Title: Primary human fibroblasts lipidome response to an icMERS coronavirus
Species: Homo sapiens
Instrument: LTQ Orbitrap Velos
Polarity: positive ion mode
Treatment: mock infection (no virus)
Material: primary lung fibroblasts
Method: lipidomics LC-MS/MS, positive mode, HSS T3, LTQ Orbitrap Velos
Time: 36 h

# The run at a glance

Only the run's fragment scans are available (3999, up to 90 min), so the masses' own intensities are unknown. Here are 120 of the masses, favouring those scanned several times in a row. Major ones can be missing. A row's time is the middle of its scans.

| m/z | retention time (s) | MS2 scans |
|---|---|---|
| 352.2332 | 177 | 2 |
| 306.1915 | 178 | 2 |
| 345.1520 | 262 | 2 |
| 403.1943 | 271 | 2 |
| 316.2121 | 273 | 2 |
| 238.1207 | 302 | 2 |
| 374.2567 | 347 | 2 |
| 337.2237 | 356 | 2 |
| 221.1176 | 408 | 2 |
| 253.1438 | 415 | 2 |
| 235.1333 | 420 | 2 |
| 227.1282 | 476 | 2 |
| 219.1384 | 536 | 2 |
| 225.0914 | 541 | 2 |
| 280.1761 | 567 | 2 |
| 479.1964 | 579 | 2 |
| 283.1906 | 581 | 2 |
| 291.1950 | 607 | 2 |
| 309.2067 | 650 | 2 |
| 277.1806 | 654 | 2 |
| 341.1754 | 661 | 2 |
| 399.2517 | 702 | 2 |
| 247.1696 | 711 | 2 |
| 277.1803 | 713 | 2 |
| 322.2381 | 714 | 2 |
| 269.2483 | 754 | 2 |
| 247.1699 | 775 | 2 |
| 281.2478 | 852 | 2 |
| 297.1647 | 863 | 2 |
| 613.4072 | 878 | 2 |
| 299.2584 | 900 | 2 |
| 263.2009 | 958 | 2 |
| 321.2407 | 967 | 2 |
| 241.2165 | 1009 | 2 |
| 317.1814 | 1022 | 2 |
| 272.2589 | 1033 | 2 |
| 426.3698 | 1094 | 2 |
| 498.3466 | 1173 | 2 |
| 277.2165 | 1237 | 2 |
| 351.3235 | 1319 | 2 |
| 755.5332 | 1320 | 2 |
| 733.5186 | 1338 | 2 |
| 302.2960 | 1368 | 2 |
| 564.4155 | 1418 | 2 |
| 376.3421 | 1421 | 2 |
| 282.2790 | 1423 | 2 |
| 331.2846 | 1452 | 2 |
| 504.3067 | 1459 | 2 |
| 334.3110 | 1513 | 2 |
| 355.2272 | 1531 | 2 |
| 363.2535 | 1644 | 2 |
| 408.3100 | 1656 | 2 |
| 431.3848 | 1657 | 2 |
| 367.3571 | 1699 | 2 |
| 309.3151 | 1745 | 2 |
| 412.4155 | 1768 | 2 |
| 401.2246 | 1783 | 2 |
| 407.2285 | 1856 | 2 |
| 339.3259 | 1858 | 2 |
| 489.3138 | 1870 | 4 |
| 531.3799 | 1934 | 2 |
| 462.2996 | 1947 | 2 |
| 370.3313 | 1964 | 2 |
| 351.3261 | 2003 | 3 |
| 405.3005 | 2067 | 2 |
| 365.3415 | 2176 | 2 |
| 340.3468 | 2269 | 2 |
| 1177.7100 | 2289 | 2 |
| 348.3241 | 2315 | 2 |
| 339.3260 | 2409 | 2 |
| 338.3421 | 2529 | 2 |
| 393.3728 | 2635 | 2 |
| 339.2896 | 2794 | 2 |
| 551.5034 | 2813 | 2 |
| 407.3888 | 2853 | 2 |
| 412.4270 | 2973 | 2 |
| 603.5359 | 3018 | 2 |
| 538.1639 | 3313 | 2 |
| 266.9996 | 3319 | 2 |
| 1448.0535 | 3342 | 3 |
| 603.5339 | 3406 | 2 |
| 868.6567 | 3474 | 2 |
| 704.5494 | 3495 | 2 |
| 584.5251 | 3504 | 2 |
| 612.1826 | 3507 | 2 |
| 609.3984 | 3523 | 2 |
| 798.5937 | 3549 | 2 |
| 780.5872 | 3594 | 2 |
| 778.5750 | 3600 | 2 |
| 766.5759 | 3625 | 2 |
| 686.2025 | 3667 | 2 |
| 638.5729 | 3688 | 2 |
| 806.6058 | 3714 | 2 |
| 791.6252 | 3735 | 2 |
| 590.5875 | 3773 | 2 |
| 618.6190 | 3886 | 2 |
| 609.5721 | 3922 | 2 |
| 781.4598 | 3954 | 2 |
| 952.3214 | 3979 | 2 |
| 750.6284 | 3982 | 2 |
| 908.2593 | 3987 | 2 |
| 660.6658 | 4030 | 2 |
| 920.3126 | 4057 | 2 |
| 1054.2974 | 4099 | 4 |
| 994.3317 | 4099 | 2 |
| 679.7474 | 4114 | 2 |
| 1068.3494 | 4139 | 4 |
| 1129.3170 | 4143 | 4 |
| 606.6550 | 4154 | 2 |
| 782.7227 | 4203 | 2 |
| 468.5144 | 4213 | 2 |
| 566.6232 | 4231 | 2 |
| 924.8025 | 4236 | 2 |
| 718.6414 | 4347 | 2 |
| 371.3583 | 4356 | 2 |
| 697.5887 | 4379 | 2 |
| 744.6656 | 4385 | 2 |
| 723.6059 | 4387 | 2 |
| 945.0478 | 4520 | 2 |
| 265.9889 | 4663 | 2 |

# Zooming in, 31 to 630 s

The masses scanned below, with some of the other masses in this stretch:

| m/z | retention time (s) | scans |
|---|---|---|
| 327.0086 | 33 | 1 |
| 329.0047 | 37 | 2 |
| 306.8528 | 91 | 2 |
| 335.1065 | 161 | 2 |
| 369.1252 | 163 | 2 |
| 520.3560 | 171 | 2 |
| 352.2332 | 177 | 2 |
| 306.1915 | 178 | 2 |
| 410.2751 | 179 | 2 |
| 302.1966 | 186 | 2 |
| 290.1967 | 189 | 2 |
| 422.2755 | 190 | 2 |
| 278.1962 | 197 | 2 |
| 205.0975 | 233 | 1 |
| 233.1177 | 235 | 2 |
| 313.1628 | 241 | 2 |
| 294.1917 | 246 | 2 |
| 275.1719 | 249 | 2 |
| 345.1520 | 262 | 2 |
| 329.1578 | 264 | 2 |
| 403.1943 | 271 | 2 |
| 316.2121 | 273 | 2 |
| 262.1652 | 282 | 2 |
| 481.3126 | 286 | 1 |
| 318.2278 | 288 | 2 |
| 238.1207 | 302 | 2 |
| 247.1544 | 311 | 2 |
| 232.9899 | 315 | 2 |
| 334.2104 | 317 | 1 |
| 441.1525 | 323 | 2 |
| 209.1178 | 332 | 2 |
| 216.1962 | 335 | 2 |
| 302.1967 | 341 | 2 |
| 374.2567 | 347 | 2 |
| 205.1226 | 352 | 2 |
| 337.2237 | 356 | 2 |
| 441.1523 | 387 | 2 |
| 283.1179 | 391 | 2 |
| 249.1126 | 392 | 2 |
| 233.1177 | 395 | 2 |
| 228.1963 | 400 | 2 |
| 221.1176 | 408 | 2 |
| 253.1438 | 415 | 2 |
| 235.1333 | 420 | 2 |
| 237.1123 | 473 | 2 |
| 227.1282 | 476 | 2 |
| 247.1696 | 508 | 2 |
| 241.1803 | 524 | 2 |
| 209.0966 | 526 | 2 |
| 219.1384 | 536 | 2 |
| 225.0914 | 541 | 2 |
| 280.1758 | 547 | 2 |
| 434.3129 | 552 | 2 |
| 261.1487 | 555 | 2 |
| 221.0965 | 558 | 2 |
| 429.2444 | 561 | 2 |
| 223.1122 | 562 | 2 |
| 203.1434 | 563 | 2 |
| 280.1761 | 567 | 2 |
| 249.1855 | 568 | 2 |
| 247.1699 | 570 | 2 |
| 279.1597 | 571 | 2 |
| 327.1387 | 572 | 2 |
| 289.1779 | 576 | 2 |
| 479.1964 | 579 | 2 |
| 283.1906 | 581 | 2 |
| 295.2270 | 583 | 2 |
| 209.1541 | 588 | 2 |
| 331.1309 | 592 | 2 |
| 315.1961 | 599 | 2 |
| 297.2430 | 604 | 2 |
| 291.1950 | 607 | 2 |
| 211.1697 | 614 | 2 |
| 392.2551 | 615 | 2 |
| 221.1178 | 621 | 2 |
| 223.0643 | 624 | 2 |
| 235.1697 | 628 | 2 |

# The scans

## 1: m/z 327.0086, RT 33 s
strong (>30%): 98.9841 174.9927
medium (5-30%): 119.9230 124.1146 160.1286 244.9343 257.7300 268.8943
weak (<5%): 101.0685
The ion is C9H19Cl3O4P+. Likely class: Organic phosphoric acids and derivatives.
Ranked candidates for C9H18Cl3O4P [M+H]+: Tris(1-chloro-2-propyl)phosphate, CC(CCl)OP(=O)(OC(C)CCl)OC(C)CCl (0.49); Tris(2-chloropropyl) phosphate, CC(Cl)COP(=O)(OCC(C)Cl)OCC(C)Cl (0.10); other (0.41)

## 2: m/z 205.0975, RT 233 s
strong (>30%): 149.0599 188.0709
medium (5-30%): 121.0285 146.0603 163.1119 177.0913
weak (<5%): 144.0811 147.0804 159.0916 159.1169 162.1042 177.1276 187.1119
The ion is C11H13N2O2+. Likely class: Indoles and derivatives.
Peaks: 188.0709 C11H10NO2+; 149.0599 C9H9O2+; 146.0603 C9H8NO+; 121.0285 C7H5O2+

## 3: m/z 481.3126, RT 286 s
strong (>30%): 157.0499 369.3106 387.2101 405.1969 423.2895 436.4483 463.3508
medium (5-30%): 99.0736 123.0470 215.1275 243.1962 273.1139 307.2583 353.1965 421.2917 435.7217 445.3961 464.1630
Mass differences fit C2H4O2 to 421.2917. Low-mass fragments fit 157.0499 C7H9O4+.

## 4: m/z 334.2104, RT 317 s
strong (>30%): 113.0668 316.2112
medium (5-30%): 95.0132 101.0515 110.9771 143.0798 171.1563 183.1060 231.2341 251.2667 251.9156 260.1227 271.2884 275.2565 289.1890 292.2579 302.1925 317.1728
Mass differences fit CH3NO to 289.1890. Low-mass fragments fit 95.0132 C5H3O2+.

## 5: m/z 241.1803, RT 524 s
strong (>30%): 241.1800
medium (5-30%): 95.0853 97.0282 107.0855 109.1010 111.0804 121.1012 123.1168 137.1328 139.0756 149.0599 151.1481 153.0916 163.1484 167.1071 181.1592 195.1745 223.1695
The ion is C14H25O3+.
Peaks: 241.1800 C14H25O3+ (precursor); 223.1695 C14H23O2+; 195.1745 C13H23O+; 181.1592 C12H21O+; 167.1071 C10H15O2+; 163.1484 C12H19+; 153.0916 C9H13O2+; 151.1481 C11H19+; 139.0756 C8H11O2+; 137.1328 C10H17+; 123.1168 C9H15+; 121.1012 C9H13+; 111.0804 C7H11O+; 109.1010 C8H13+; 107.0855 C8H11+; 97.0282 C5H5O2+; 95.0853 C7H11+

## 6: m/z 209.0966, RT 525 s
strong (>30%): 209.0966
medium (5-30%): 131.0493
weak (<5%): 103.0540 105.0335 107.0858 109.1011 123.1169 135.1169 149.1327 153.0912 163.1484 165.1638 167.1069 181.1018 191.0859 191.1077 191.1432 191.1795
Likely formula C15H12O ([M+H]+, ion C15H13O+). Likely class: Linear 1,3-diarylpropanoids.
Peaks: 209.0966 C15H13O+ (precursor); 191.0859 C15H11+; 181.1018 C14H13+; 131.0493 C9H7O+; 105.0335 C7H5O+; 103.0540 C8H7+
Ranked candidates for C15H12O [M+H]+: Chalcone, O=C(C=Cc1ccccc1)c1ccccc1 (0.47); other (0.53)

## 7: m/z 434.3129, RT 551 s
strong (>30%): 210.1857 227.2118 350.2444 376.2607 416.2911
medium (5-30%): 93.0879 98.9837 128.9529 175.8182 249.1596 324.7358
Ion formula probably C23H40N5O3+. Another ion of the same compound would help confirm this.
Peaks: 376.2607 C21H34N3O3+; 350.2444 C19H32N3O3+; 249.1596 C14H21N2O2+; 227.2118 C13H27N2O+; 210.1857 C13H24NO+

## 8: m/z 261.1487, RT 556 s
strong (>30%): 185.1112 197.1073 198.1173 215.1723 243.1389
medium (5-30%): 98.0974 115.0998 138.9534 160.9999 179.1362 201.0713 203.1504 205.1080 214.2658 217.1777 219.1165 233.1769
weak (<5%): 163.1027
Ion formula probably C16H21O3+. Much of the strong signal is not assigned to this ion.

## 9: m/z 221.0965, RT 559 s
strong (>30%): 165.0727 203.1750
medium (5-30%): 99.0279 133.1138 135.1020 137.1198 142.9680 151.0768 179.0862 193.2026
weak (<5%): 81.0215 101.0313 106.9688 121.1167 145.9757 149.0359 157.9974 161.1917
The ion is C16H13O+. A better scan would help confirm this. Much of the strong signal is not assigned to this ion.

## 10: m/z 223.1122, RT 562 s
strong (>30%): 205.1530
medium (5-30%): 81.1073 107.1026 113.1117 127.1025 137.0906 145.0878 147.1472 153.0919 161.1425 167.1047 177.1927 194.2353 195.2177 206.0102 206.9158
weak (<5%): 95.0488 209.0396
The ion is C16H15O+. A better scan would help confirm this. Much of the strong signal is not assigned to this ion.

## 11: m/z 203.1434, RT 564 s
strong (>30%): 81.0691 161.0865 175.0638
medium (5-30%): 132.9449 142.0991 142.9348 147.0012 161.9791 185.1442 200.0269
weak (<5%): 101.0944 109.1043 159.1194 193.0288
The ion is C14H19O+. A better scan would help confirm this. Much of the strong signal is not assigned to this ion.

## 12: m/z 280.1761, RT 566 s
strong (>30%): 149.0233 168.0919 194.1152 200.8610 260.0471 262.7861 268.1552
Ion formula probably C12H26NO6+. Another ion of the same compound would help confirm this.

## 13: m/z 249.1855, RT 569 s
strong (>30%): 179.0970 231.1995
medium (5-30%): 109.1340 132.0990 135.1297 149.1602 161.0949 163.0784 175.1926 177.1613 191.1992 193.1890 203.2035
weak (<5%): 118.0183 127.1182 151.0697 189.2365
The ion is C16H25O2+. A better scan would help confirm this. Much of the strong signal is not assigned to this ion.

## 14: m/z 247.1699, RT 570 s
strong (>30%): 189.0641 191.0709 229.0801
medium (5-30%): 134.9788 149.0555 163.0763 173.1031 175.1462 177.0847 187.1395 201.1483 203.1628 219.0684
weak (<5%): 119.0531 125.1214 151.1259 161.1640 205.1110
The ion is C16H23O2+. A better scan would help confirm this. Much of the strong signal is not assigned to this ion.

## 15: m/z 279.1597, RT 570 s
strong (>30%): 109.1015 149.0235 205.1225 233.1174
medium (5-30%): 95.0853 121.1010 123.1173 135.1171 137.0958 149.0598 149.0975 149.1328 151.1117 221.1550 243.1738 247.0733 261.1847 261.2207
[M+H]+ of C16H22O4; a weak lead is Dibutyl phthalate, CCCCOC(=O)c1ccccc1C(=O)OCCCC or something close to it. Likely class: Benzene and substituted derivatives.
Peaks: 233.1174 C14H17O3+; 205.1225 C13H17O2+; 151.1117 C10H15O+; 149.1328 C11H17+; 149.0598 C9H9O2+; 149.0235 C8H5O3+; 137.0958 C9H13O+; 135.1171 C10H15+; 123.1173 C9H15+; 121.1010 C9H13+; 109.1015 C8H13+; 95.0853 C7H11+
Ranked candidates for C16H22O4 [M+H]+: Dibutyl phthalate, CCCCOC(=O)c1ccccc1C(=O)OCCCC (0.07); Octyl hydrogen phthalate, CCCCCCCCOC(=O)c1ccccc1C(=O)O (0.03); other (0.90)

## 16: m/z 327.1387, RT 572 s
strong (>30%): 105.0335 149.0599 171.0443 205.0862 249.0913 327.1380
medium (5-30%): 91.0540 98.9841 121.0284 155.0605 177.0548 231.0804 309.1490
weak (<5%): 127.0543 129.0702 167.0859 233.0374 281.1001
Likely formula C23H18O2 ([M+H]+, ion C23H19O2+).
Peaks: 327.1380 C23H19O2+ (precursor); 249.0913 C17H13O2+; 231.0804 C17H11O+; 171.0443 C11H7O2+; 149.0599 C9H9O2+; 129.0702 C10H9+; 121.0284 C7H5O2+; 105.0335 C7H5O+; 91.0540 C7H7+

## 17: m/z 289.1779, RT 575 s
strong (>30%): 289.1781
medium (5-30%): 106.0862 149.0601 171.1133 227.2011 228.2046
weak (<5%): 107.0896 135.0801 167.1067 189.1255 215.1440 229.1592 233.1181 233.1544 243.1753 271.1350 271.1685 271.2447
Low-mass fragments fit 171.1133 C8H15N2O2+.

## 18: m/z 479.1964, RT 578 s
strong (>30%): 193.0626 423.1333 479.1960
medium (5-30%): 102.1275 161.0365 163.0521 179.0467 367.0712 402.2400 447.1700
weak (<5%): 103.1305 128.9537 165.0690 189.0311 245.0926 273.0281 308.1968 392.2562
Ion formula probably C21H37O8P2+.
Peaks: 479.1960 C21H37O8P2+ (precursor); 447.1700 C20H33O7P2+; 423.1333 C17H29O8P2+; 367.0712 C13H21O8P2+; 193.0626 C7H14O4P+; 179.0467 C6H12O4P+; 163.0521 C6H12O3P+; 161.0365 C6H10O3P+

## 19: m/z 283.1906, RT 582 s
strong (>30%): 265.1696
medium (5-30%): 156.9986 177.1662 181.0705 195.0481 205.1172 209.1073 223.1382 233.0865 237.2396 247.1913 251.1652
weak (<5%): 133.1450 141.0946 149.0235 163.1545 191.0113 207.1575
Ion formula probably C16H27O4+. A better scan would help confirm this. Much of the strong signal is not assigned to this ion.

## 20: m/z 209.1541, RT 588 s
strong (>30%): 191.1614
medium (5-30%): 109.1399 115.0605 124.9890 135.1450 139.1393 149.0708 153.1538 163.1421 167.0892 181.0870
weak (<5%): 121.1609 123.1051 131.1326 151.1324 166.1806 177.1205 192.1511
The ion is C13H21O2+. A better scan would help confirm this. Much of the strong signal is not assigned to this ion.

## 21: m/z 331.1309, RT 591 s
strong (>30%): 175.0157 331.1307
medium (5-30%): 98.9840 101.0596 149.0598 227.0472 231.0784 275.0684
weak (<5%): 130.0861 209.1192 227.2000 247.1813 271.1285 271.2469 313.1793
Ion formula probably C15H24O6P+.
Peaks: 331.1307 C15H24O6P+ (precursor); 275.0684 C11H16O6P+; 231.0784 C10H16O4P+; 227.0472 C10H12O4P+; 175.0157 C6H8O4P+; 149.0598 C9H9O2+; 101.0596 C5H9O2+; 98.9840 H4O4P+
Ranked candidates for C15H23O6P [M+H]+: CCCCOP(=O)(OCC1(CO)COC1)Oc1ccccc1 (in silico) (0.15); other (0.85)

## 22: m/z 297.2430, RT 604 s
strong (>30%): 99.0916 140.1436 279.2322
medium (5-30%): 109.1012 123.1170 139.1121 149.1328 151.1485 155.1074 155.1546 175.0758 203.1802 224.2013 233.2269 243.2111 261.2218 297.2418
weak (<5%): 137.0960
The ion is C18H33O3+.
Peaks: 297.2418 C18H33O3+ (precursor); 279.2322 C18H31O2+; 261.2218 C18H29O+; 243.2111 C18H27+; 233.2269 C17H29+; 203.1802 C15H23+; 155.1074 C9H15O2+; 151.1485 C11H19+; 149.1328 C11H17+; 139.1121 C9H15O+; 137.0960 C9H13O+; 123.1170 C9H15+; 109.1012 C8H13+

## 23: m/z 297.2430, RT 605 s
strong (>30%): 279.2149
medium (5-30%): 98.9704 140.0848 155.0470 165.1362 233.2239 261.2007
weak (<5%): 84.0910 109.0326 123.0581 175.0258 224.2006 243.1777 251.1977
The ion is C18H33O3+. A better scan would help confirm this. Much of the strong signal is not assigned to this ion.

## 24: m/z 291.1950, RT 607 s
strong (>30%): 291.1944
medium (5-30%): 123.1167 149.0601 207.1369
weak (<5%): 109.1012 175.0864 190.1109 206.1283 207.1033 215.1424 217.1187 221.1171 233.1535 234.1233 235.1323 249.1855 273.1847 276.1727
Mass differences fit H2O to 273.1847, C4H8 to 235.1323. Low-mass fragments fit 123.1167 C9H15+, 109.1012 C8H13+.

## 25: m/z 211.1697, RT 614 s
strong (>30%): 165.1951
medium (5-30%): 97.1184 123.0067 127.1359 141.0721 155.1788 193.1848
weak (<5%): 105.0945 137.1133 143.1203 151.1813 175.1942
The ion is C13H23O2+. A better scan would help confirm this. Much of the strong signal is not assigned to this ion.

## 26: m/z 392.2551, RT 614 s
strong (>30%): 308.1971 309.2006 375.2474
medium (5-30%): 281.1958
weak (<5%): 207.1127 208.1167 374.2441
The ion is C21H34N3O4+. A better scan would help confirm this. Much of the strong signal is not assigned to this ion.

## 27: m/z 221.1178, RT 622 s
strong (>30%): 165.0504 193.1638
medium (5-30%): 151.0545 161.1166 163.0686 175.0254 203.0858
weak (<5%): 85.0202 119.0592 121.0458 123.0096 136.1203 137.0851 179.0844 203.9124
The ion is C13H17O3+. A better scan would help confirm this. Much of the strong signal is not assigned to this ion.

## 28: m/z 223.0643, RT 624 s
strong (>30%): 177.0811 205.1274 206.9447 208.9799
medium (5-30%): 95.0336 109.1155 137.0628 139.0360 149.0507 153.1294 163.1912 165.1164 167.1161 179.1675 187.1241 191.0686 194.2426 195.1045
Reads as siloxane background ion. A better scan would help confirm this.

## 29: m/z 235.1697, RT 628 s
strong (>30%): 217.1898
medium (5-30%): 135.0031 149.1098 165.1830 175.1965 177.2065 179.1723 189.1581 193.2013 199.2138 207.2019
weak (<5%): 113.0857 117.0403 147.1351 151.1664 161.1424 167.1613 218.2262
Ion formula probably C15H23O2+. A better scan would help confirm this. Much of the strong signal is not assigned to this ion.

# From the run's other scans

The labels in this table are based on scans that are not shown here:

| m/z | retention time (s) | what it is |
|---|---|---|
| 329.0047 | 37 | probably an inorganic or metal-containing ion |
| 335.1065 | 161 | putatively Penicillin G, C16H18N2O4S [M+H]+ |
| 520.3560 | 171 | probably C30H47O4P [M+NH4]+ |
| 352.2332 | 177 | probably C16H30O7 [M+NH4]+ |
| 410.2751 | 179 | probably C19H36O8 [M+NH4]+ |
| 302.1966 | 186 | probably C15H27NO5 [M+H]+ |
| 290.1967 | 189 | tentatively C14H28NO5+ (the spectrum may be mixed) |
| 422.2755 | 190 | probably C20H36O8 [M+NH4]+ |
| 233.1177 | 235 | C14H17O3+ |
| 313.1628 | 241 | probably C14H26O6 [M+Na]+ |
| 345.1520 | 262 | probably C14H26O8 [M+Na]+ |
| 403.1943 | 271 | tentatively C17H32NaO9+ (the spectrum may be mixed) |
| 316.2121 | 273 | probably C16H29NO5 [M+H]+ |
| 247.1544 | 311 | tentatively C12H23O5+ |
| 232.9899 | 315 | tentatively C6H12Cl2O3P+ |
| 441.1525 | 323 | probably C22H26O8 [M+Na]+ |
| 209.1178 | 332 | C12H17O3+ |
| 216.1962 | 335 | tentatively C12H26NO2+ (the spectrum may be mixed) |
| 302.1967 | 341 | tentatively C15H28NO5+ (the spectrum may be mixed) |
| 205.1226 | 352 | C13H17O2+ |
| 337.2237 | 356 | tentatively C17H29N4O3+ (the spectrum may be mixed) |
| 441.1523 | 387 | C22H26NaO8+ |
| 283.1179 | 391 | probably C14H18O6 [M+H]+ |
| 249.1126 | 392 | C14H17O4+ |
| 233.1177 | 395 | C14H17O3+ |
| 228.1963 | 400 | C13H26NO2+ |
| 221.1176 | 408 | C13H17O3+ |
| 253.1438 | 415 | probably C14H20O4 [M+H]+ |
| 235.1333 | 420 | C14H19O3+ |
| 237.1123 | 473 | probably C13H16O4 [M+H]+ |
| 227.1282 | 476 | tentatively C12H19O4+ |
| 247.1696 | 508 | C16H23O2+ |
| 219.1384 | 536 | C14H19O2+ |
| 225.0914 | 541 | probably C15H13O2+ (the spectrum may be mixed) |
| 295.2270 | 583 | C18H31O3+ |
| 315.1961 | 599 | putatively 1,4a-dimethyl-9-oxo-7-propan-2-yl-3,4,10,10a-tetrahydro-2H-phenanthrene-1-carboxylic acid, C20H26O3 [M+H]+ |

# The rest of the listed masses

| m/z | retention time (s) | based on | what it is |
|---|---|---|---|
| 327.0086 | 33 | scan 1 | C9H19Cl3O4P+ |
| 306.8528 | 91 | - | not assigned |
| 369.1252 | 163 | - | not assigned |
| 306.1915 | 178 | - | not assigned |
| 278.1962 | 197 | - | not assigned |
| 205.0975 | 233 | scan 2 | C11H13N2O2+ |
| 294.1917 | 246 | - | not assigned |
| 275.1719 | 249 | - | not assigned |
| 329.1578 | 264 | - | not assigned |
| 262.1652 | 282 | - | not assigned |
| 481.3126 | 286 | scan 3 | not assigned |
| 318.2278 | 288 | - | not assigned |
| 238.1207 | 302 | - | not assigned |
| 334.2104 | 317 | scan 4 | not assigned |
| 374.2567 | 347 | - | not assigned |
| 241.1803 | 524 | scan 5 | C14H25O3+ |
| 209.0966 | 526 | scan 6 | probably C15H12O [M+H]+ |
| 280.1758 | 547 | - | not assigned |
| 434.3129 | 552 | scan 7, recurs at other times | tentatively C23H40N5O3+ (perhaps background, or a peak's tail) |
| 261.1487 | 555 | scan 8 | tentatively C16H21O3+ (the spectrum may be mixed) |
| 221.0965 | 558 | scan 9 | probably C16H13O+ (the spectrum may be mixed) |
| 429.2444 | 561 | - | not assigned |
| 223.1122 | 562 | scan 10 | probably C16H15O+ (the spectrum may be mixed) |
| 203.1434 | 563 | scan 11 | probably C14H19O+ (the spectrum may be mixed) |
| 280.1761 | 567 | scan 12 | tentatively C12H26NO6+ |
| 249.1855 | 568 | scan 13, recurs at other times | probably C16H25O2+ (the spectrum may be mixed) (perhaps background, or a peak's tail) |
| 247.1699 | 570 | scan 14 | probably C16H23O2+ (the spectrum may be mixed) |
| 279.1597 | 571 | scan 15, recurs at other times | tentatively Dibutyl phthalate or an isomer, C16H22O4 [M+H]+, usually a lab contaminant (perhaps background, or a peak's tail) |
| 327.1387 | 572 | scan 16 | probably C23H18O2 [M+H]+ |
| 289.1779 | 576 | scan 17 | not assigned |
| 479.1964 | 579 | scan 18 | tentatively C21H37O8P2+ |
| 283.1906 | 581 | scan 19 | tentatively C16H27O4+ (the spectrum may be mixed) |
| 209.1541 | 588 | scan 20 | probably C13H21O2+ (the spectrum may be mixed) |
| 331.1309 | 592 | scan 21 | tentatively C15H24O6P+ |
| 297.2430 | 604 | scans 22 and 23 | C18H33O3+ |
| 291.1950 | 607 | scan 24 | not assigned |
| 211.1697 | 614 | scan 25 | probably C13H23O2+ (the spectrum may be mixed) |
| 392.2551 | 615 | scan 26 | probably C21H34N3O4+ (the spectrum may be mixed) |
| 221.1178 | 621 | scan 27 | probably C13H17O3+ (the spectrum may be mixed) |
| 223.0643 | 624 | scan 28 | probably a siloxane background ion |
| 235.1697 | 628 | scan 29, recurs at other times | tentatively C15H23O2+ (the spectrum may be mixed) (perhaps background, or a peak's tail) |